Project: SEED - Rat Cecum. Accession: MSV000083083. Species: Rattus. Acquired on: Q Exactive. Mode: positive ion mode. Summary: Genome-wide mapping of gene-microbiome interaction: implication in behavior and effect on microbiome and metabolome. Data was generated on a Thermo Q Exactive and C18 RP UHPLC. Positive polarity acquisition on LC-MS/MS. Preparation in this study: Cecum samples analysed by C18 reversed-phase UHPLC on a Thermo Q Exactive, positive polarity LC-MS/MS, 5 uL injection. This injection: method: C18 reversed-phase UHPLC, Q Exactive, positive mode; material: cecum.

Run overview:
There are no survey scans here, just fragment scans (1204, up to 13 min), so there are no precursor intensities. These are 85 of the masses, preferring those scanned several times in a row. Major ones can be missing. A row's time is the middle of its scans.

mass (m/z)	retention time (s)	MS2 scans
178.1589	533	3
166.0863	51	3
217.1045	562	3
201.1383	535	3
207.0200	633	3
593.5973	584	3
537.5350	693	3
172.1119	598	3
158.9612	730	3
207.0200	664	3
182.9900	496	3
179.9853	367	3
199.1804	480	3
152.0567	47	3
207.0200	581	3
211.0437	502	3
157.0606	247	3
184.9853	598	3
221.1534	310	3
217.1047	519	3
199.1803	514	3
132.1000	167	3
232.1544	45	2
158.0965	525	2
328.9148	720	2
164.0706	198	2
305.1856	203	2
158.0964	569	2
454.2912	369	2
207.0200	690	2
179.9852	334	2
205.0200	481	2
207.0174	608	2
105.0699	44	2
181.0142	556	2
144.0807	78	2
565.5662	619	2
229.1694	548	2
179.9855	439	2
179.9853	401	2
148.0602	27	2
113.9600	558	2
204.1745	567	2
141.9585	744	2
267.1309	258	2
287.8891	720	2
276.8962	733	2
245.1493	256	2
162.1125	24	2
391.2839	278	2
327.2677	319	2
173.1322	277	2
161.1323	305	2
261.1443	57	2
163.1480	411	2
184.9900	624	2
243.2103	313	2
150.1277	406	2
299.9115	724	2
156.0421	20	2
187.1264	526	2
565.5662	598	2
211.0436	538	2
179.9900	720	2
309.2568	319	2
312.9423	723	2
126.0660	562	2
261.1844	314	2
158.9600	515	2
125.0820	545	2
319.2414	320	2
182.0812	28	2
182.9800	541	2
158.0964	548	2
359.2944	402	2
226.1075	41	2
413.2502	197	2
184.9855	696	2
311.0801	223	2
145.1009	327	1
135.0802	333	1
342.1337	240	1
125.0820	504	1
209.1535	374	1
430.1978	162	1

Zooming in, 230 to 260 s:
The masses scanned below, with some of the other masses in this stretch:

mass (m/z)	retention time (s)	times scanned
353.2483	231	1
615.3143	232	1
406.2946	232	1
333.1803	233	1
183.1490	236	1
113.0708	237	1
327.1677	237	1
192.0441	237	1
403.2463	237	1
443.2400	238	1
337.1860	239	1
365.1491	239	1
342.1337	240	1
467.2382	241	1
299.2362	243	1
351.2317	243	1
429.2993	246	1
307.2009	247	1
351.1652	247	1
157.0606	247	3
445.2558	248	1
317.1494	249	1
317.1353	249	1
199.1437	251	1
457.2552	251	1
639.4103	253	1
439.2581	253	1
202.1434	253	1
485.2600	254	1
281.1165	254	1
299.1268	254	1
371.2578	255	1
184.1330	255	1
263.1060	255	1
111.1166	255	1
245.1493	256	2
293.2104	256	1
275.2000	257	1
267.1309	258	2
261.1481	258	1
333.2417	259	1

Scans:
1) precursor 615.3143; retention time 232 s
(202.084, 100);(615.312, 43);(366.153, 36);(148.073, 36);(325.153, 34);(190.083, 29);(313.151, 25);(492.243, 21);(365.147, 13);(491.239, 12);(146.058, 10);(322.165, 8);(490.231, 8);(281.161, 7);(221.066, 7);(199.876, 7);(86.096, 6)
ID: Tentatively Urobilinogen, CCC1=C(C)C(Cc2[nH]c(Cc3[nH]c(CC4NC(=O)C(C)=C4CC)c(C)c3CCC(=O)O)c(CCC(=O)O)c2C)NC1=O (C33H44N4O6, [M+Na]+). (p = 0.68).
Peaks: 615.312 = C33H44N4NaO6+ precursor | 490.231 = C26H33N3NaO5+ | 366.153 = C16H22N4O6+• | 365.147 = C19H22N2NaO4+ | 325.153 = C17H22N2NaO3+ | 322.165 = C17H24NO5+ | 281.161 = C13H21N4O3+ | 202.084 = C10H13NNaO2+ | 190.083 = C9H13NNaO2+ | 148.073 = C7H11NNaO+ | 146.058 = C7H9NNaO+ | 86.096 = C5H12N+
Candidates for C33H44N4O6 [M+Na]+, with the chance of each: Urobilinogen, CCC1=C(C)C(Cc2[nH]c(Cc3[nH]c(CC4NC(=O)C(C)=C4CC)c(C)c3CCC(=O)O)c(CCC(=O)O)c2C)NC1=O, p=0.68 | CCC1=C(C)C(Cc2[nH]c(Cc3[nH]c(CC4NC(=O)C(CC)=C4C)c(C)c3CCC(=O)O)c(CCC(=O)O)c2C)NC1=O, p=0.08 | not listed, p=0.24

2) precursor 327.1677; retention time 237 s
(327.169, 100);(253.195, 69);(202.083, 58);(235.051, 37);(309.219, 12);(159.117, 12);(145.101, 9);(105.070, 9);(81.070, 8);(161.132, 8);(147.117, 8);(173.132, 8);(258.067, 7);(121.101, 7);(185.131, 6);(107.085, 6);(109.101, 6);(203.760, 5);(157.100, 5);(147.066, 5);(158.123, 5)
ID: Best ion formula, uncertain: C17H24N2NaO3+. This scan alone may not settle the call.

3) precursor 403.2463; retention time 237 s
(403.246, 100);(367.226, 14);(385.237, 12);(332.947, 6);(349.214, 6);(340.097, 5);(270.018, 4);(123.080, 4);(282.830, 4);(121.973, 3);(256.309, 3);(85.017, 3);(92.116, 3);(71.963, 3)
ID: The ion is C24H35O5+. This scan alone may not settle the call.

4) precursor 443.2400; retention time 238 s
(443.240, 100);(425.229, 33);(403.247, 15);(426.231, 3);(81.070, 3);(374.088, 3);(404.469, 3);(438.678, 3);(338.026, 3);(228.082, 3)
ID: Ion C24H36NaO6+, likely [M+Na]+ of C24H36O6; structure open. (p = 0.80).
Peaks: 443.240 = C24H36NaO6+ precursor | 425.229 = C24H34NaO5+ (loss of H2O) | 81.070 = C6H9+

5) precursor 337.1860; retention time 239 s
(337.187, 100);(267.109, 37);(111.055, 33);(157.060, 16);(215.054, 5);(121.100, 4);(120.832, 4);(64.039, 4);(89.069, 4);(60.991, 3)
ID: Ranked ion formulas (unconfirmed): C16H25N4O4+ 0.18. Small ions: 157.060 C6H9N2O3+, 111.055 C5H7N2O+.

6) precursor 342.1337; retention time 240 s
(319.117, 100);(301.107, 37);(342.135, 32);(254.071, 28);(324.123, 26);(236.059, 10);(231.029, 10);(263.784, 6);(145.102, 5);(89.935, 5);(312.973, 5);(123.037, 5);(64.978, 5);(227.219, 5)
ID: Losses from the precursor: H2O to 324.123. Small ions: 145.102 C11H13+.

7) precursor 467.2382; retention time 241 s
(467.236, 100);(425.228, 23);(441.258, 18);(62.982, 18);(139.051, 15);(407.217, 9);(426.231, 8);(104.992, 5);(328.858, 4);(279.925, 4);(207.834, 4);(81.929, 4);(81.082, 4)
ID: Losses from the precursor: C2H2O to 425.228, C2H4O2 to 407.217.

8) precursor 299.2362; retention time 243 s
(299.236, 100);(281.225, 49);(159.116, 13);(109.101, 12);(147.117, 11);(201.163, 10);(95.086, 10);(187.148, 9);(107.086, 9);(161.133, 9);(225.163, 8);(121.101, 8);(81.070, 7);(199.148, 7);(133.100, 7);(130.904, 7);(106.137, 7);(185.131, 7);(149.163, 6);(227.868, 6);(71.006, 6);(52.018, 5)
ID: The ion is C21H31O+. (p = 0.99). Likely class: Steroids and steroid derivatives.
Peaks: 299.236 = C21H31O+ precursor | 281.225 = C21H29+ (loss of H2O) | 225.163 = C17H21+ (loss of C4H10O) | 201.163 = C15H21+ (loss of C6H10O) | 199.148 = C15H19+ | 187.148 = C14H19+ | 161.133 = C12H17+ | 159.116 = C12H15+ | 147.117 = C11H15+ | 133.100 = C10H13+ | 121.101 = C9H13+ | 109.101 = C8H13+ | 107.086 = C8H11+ | 95.086 = C7H11+ | 81.070 = C6H9+
Candidates, with the chance of each: 5beta-pregnan-3,20-dione, CC(=O)C1CCC2C3CCC4CC(=O)CCC4(C)C3CCC12C as [M+H-H2O]+, p=0.23 | CC=C1CCC2C3C(O)C(O)C4CC(O)CCC4(C)C3CCC12C as [M+H-2H2O]+, p=0.04 | C=C=C1CCC2C3CC=C4CC(O)CCC4(C)C3CC(C)C12 as [M+H]+, p=0.03 | not listed, p=0.70

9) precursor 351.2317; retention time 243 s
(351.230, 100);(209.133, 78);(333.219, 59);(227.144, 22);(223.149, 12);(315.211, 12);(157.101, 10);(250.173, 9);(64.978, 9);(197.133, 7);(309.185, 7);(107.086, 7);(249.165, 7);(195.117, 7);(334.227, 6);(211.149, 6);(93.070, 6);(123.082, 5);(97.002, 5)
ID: Best ion formula, uncertain: C24H31O2+. (p = 0.73).
Peaks: 351.230 = C24H31O2+ precursor | 315.211 = C24H27+ (loss of 2 H2O) | 309.185 = C21H25O2+ (loss of C3H6) | 227.144 = C16H19O+ | 211.149 = C16H19+ | 209.133 = C16H17+ | 197.133 = C15H17+ | 195.117 = C15H15+ | 157.101 = C12H13+ | 107.086 = C8H11+ | 93.070 = C7H9+
Candidates for C24H34O4 [M+H-2H2O]+, with the chance of each: 12alpha-hydroxy-3-oxochola-4,6-dien-24-oate, CC(CCC(=O)O)C1CCC2C3C=CC4=CC(=O)CCC4(C)C3CC(O)C12C, p=0.14 | not listed, p=0.86

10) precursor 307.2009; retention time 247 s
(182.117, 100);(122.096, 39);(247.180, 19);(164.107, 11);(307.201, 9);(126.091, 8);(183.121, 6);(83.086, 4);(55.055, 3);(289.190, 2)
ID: Best ion formula, uncertain: C17H27N2O3+. (p = 0.51).
Peaks: 307.201 = C17H27N2O3+ precursor | 247.180 = C15H23N2O+ (loss of C2H4O2) | 182.117 = C10H16NO2+ | 164.107 = C10H14NO+ | 126.091 = C7H12NO+ | 122.096 = C8H12N+ | 83.086 = C6H11+

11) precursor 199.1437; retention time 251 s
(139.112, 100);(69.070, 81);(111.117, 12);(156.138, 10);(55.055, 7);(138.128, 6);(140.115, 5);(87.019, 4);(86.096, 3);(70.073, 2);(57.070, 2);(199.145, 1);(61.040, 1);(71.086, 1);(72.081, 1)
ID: The ion is C10H19N2O2+. (p = 1.00).
Peaks: 199.145 = C10H19N2O2+ precursor | 156.138 = C9H18NO+ (loss of HNCO) | 139.112 = C9H15O+ (loss of CH4N2O) | 138.128 = C9H16N+ (loss of CH3NO2) | 111.117 = C8H15+ (loss of C2H4N2O2) | 87.019 = C2H3N2O2+ | 69.070 = C5H9+ | 55.055 = C4H7+

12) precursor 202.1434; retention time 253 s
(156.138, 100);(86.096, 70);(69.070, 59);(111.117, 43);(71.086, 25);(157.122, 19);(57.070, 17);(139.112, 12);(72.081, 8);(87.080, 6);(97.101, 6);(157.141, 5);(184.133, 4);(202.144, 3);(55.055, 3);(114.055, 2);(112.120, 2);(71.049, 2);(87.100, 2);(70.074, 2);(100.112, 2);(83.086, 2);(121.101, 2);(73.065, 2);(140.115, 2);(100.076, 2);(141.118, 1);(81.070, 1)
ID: Ion C10H20NO3+, likely [M+H]+ of C10H19NO3; structure open. (p = 0.99).
Peaks: 202.144 = C10H20NO3+ precursor | 184.133 = C10H18NO2+ (loss of H2O) | 157.122 = C9H17O2+ (loss of CH3NO) | 156.138 = C9H18NO+ (loss of CH2O2) | 139.112 = C9H15O+ (loss of CH5NO2) | 111.117 = C8H15+ (loss of C2H5NO3) | 97.101 = C7H13+ | 87.080 = C5H11O+ | 86.096 = C5H12N+ | 72.081 = C4H10N+ | 71.086 = C5H11+ | 69.070 = C5H9+ | 57.070 = C4H9+

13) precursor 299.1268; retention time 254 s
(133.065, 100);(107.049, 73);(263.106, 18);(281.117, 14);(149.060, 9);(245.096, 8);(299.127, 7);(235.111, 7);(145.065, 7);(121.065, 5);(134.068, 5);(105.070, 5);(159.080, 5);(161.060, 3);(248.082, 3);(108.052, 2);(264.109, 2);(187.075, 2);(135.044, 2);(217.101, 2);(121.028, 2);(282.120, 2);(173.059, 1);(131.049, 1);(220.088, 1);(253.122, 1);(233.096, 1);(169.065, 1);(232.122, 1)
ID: C18H18O4, seen as [M+H]+. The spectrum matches Enterolactone, c1ccc(CC2COC(=O)C2Cc2cccc(O)c2)cc1O (MSI level 2).
Peaks: 299.127 = C18H19O4+ precursor | 281.117 = C18H17O3+ (loss of H2O) | 263.106 = C18H15O2+ (loss of 2 H2O) | 253.122 = C17H17O2+ (loss of CH2O2) | 245.096 = C18H13O+ (loss of 3 H2O) | 235.111 = C17H15O+ (loss of CH2O2 + H2O) | 233.096 = C17H13O+ | 217.101 = C17H13+ | 187.075 = C12H11O2+ | 173.059 = C11H9O2+ | 169.065 = C12H9O+ | 161.060 = C10H9O2+ | 159.080 = C11H11O+ | 149.060 = C9H9O2+ | 145.065 = C10H9O+ | 135.044 = C8H7O2+ | 133.065 = C9H9O+ | 131.049 = C9H7O+ | 121.065 = C8H9O+ | 121.028 = C7H5O2+ | 107.049 = C7H7O+ (*Cc1cccc(O)c1) | 105.070 = C8H9+

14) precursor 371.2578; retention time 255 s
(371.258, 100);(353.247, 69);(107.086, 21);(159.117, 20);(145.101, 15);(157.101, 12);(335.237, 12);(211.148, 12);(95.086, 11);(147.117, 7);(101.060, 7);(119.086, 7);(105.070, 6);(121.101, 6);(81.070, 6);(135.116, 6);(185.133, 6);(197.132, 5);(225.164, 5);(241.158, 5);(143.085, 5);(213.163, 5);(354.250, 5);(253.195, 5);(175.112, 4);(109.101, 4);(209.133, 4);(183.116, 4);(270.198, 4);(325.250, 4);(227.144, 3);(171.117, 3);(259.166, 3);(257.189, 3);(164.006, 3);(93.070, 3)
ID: The ion is C24H35O3+. (p = 1.00). Likely class: Steroids and steroid derivatives.
Peaks: 371.258 = C24H35O3+ precursor | 353.247 = C24H33O2+ (loss of H2O) | 335.237 = C24H31O+ (loss of 2 H2O) | 253.195 = C19H25+ | 241.158 = C17H21O+ | 227.144 = C16H19O+ | 225.164 = C17H21+ | 213.163 = C16H21+ | 211.148 = C16H19+ | 209.133 = C16H17+ | 197.132 = C15H17+ | 185.133 = C14H17+ | 183.116 = C14H15+ | 175.112 = C12H15O+ | 171.117 = C13H15+ | 159.117 = C12H15+ | 157.101 = C12H13+ | 147.117 = C11H15+ | 145.101 = C11H13+ | 143.085 = C11H11+ | 135.116 = C10H15+ | 121.101 = C9H13+ | 119.086 = C9H11+ | 109.101 = C8H13+ | 107.086 = C8H11+ | 105.070 = C8H9+ | 101.060 = C5H9O2+ | 95.086 = C7H11+ | 93.070 = C7H9+ | 81.070 = C6H9+

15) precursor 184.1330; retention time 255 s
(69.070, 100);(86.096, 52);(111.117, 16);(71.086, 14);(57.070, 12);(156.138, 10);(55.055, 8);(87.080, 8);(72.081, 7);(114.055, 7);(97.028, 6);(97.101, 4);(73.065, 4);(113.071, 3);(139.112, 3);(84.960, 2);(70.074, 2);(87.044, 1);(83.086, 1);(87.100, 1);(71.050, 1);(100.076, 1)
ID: Appears at about the same time as scan 12, and the two masses fit one molecule, C10H19NO3, as [M+H]+ there and [M+H-H2O]+ here. The ion is then C10H18NO2+.
Peaks: 156.138 = C9H18NO+ (loss of CO) | 114.055 = C5H8NO2+ (loss of C5H10) | 111.117 = C8H15+ (loss of C2H3NO2) | 97.028 = C5H5O2+ (loss of C5H13N) | 87.080 = C5H11O+ (loss of C5H7NO) | 86.096 = C5H12N+ (loss of C5H6O2) | 72.081 = C4H10N+ | 71.086 = C5H11+ | 69.070 = C5H9+ | 57.070 = C4H9+ | 55.055 = C4H7+

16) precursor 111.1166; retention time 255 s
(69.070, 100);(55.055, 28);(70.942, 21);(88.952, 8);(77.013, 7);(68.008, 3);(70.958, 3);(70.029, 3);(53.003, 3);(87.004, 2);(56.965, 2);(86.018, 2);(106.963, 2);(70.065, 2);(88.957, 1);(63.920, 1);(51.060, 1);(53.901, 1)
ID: The ion is C8H15+. (p = 1.00).
Peaks: 69.070 = C5H9+ (loss of C3H6) | 55.055 = C4H7+ (loss of C4H8)

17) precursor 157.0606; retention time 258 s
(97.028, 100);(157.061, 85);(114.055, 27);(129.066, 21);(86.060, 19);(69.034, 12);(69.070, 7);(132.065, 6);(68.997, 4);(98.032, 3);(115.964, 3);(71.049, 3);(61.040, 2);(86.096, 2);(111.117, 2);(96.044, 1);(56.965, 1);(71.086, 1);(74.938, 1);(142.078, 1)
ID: The ion is C6H9N2O3+. May be an in-source fragment. (p = 1.00).
Peaks: 157.061 = C6H9N2O3+ precursor | 129.066 = C5H9N2O2+ (loss of CO) | 114.055 = C5H8NO2+ (loss of HNCO) | 97.028 = C5H5O2+ (loss of CH4N2O) | 86.060 = C4H8NO+ (loss of C2HNO2) | 69.070 = C5H9+ (loss of CN2O3) | 69.034 = C4H5O+ (loss of C2H4N2O2) | 68.997 = C3HO2+ (loss of C3H8N2O)

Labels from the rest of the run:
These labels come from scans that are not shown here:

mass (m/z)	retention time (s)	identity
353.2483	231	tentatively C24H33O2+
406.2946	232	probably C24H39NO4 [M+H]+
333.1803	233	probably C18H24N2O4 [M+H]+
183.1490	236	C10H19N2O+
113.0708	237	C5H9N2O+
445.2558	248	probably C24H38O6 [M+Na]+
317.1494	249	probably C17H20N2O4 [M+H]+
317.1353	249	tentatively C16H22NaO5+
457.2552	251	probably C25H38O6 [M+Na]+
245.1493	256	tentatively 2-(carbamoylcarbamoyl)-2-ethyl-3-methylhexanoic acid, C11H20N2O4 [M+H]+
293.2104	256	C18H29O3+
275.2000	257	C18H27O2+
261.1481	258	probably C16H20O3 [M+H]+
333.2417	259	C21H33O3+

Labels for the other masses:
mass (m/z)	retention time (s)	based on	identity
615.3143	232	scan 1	tentatively Urobilinogen, C33H44N4O6 [M+Na]+
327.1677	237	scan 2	tentatively C17H24N2NaO3+
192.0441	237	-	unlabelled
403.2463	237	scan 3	probably C24H35O5+
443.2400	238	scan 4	probably C24H36O6 [M+Na]+
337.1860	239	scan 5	unlabelled
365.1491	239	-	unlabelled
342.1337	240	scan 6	unlabelled
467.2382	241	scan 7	unlabelled
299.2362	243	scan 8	C21H31O+
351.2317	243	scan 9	tentatively C24H31O2+
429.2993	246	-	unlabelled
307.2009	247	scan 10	tentatively C17H27N2O3+
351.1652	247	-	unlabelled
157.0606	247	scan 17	C6H9N2O3+
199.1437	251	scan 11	C10H19N2O2+
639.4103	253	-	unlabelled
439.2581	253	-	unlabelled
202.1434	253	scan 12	probably C10H19NO3 [M+H]+
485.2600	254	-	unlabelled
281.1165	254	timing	probably [M+H-H2O]+ of the molecule that gives 299.1268 (putatively Enterolactone)
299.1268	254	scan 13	putatively Enterolactone, C18H18O4 [M+H]+
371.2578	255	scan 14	C24H35O3+
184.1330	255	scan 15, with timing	probably [M+H-H2O]+ of the molecule that gives 202.1434 (C10H19NO3)
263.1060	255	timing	probably [M+H-2H2O]+ of the molecule that gives 299.1268 (putatively Enterolactone)
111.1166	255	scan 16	C8H15+
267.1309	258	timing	probably [M+Na]+ of the molecule that gives 245.1493 (C11H20N2O4)

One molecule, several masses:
- At 253 s, 2 masses probably come from one molecule, C10H19NO3: 202.1434 [M+H]+ and 184.1330 [M+H-H2O]+.
- At 254 s, 3 masses probably come from one molecule, putatively Enterolactone (C18H18O4): 299.1268 [M+H]+, 281.1165 [M+H-H2O]+ and 263.1060 [M+H-2H2O]+.
- At 256 s, 2 masses probably come from one molecule, tentatively 2-(carbamoylcarbamoyl)-2-ethyl-3-methylhexanoic acid (C11H20N2O4): 245.1493 [M+H]+ and 267.1309 [M+Na]+.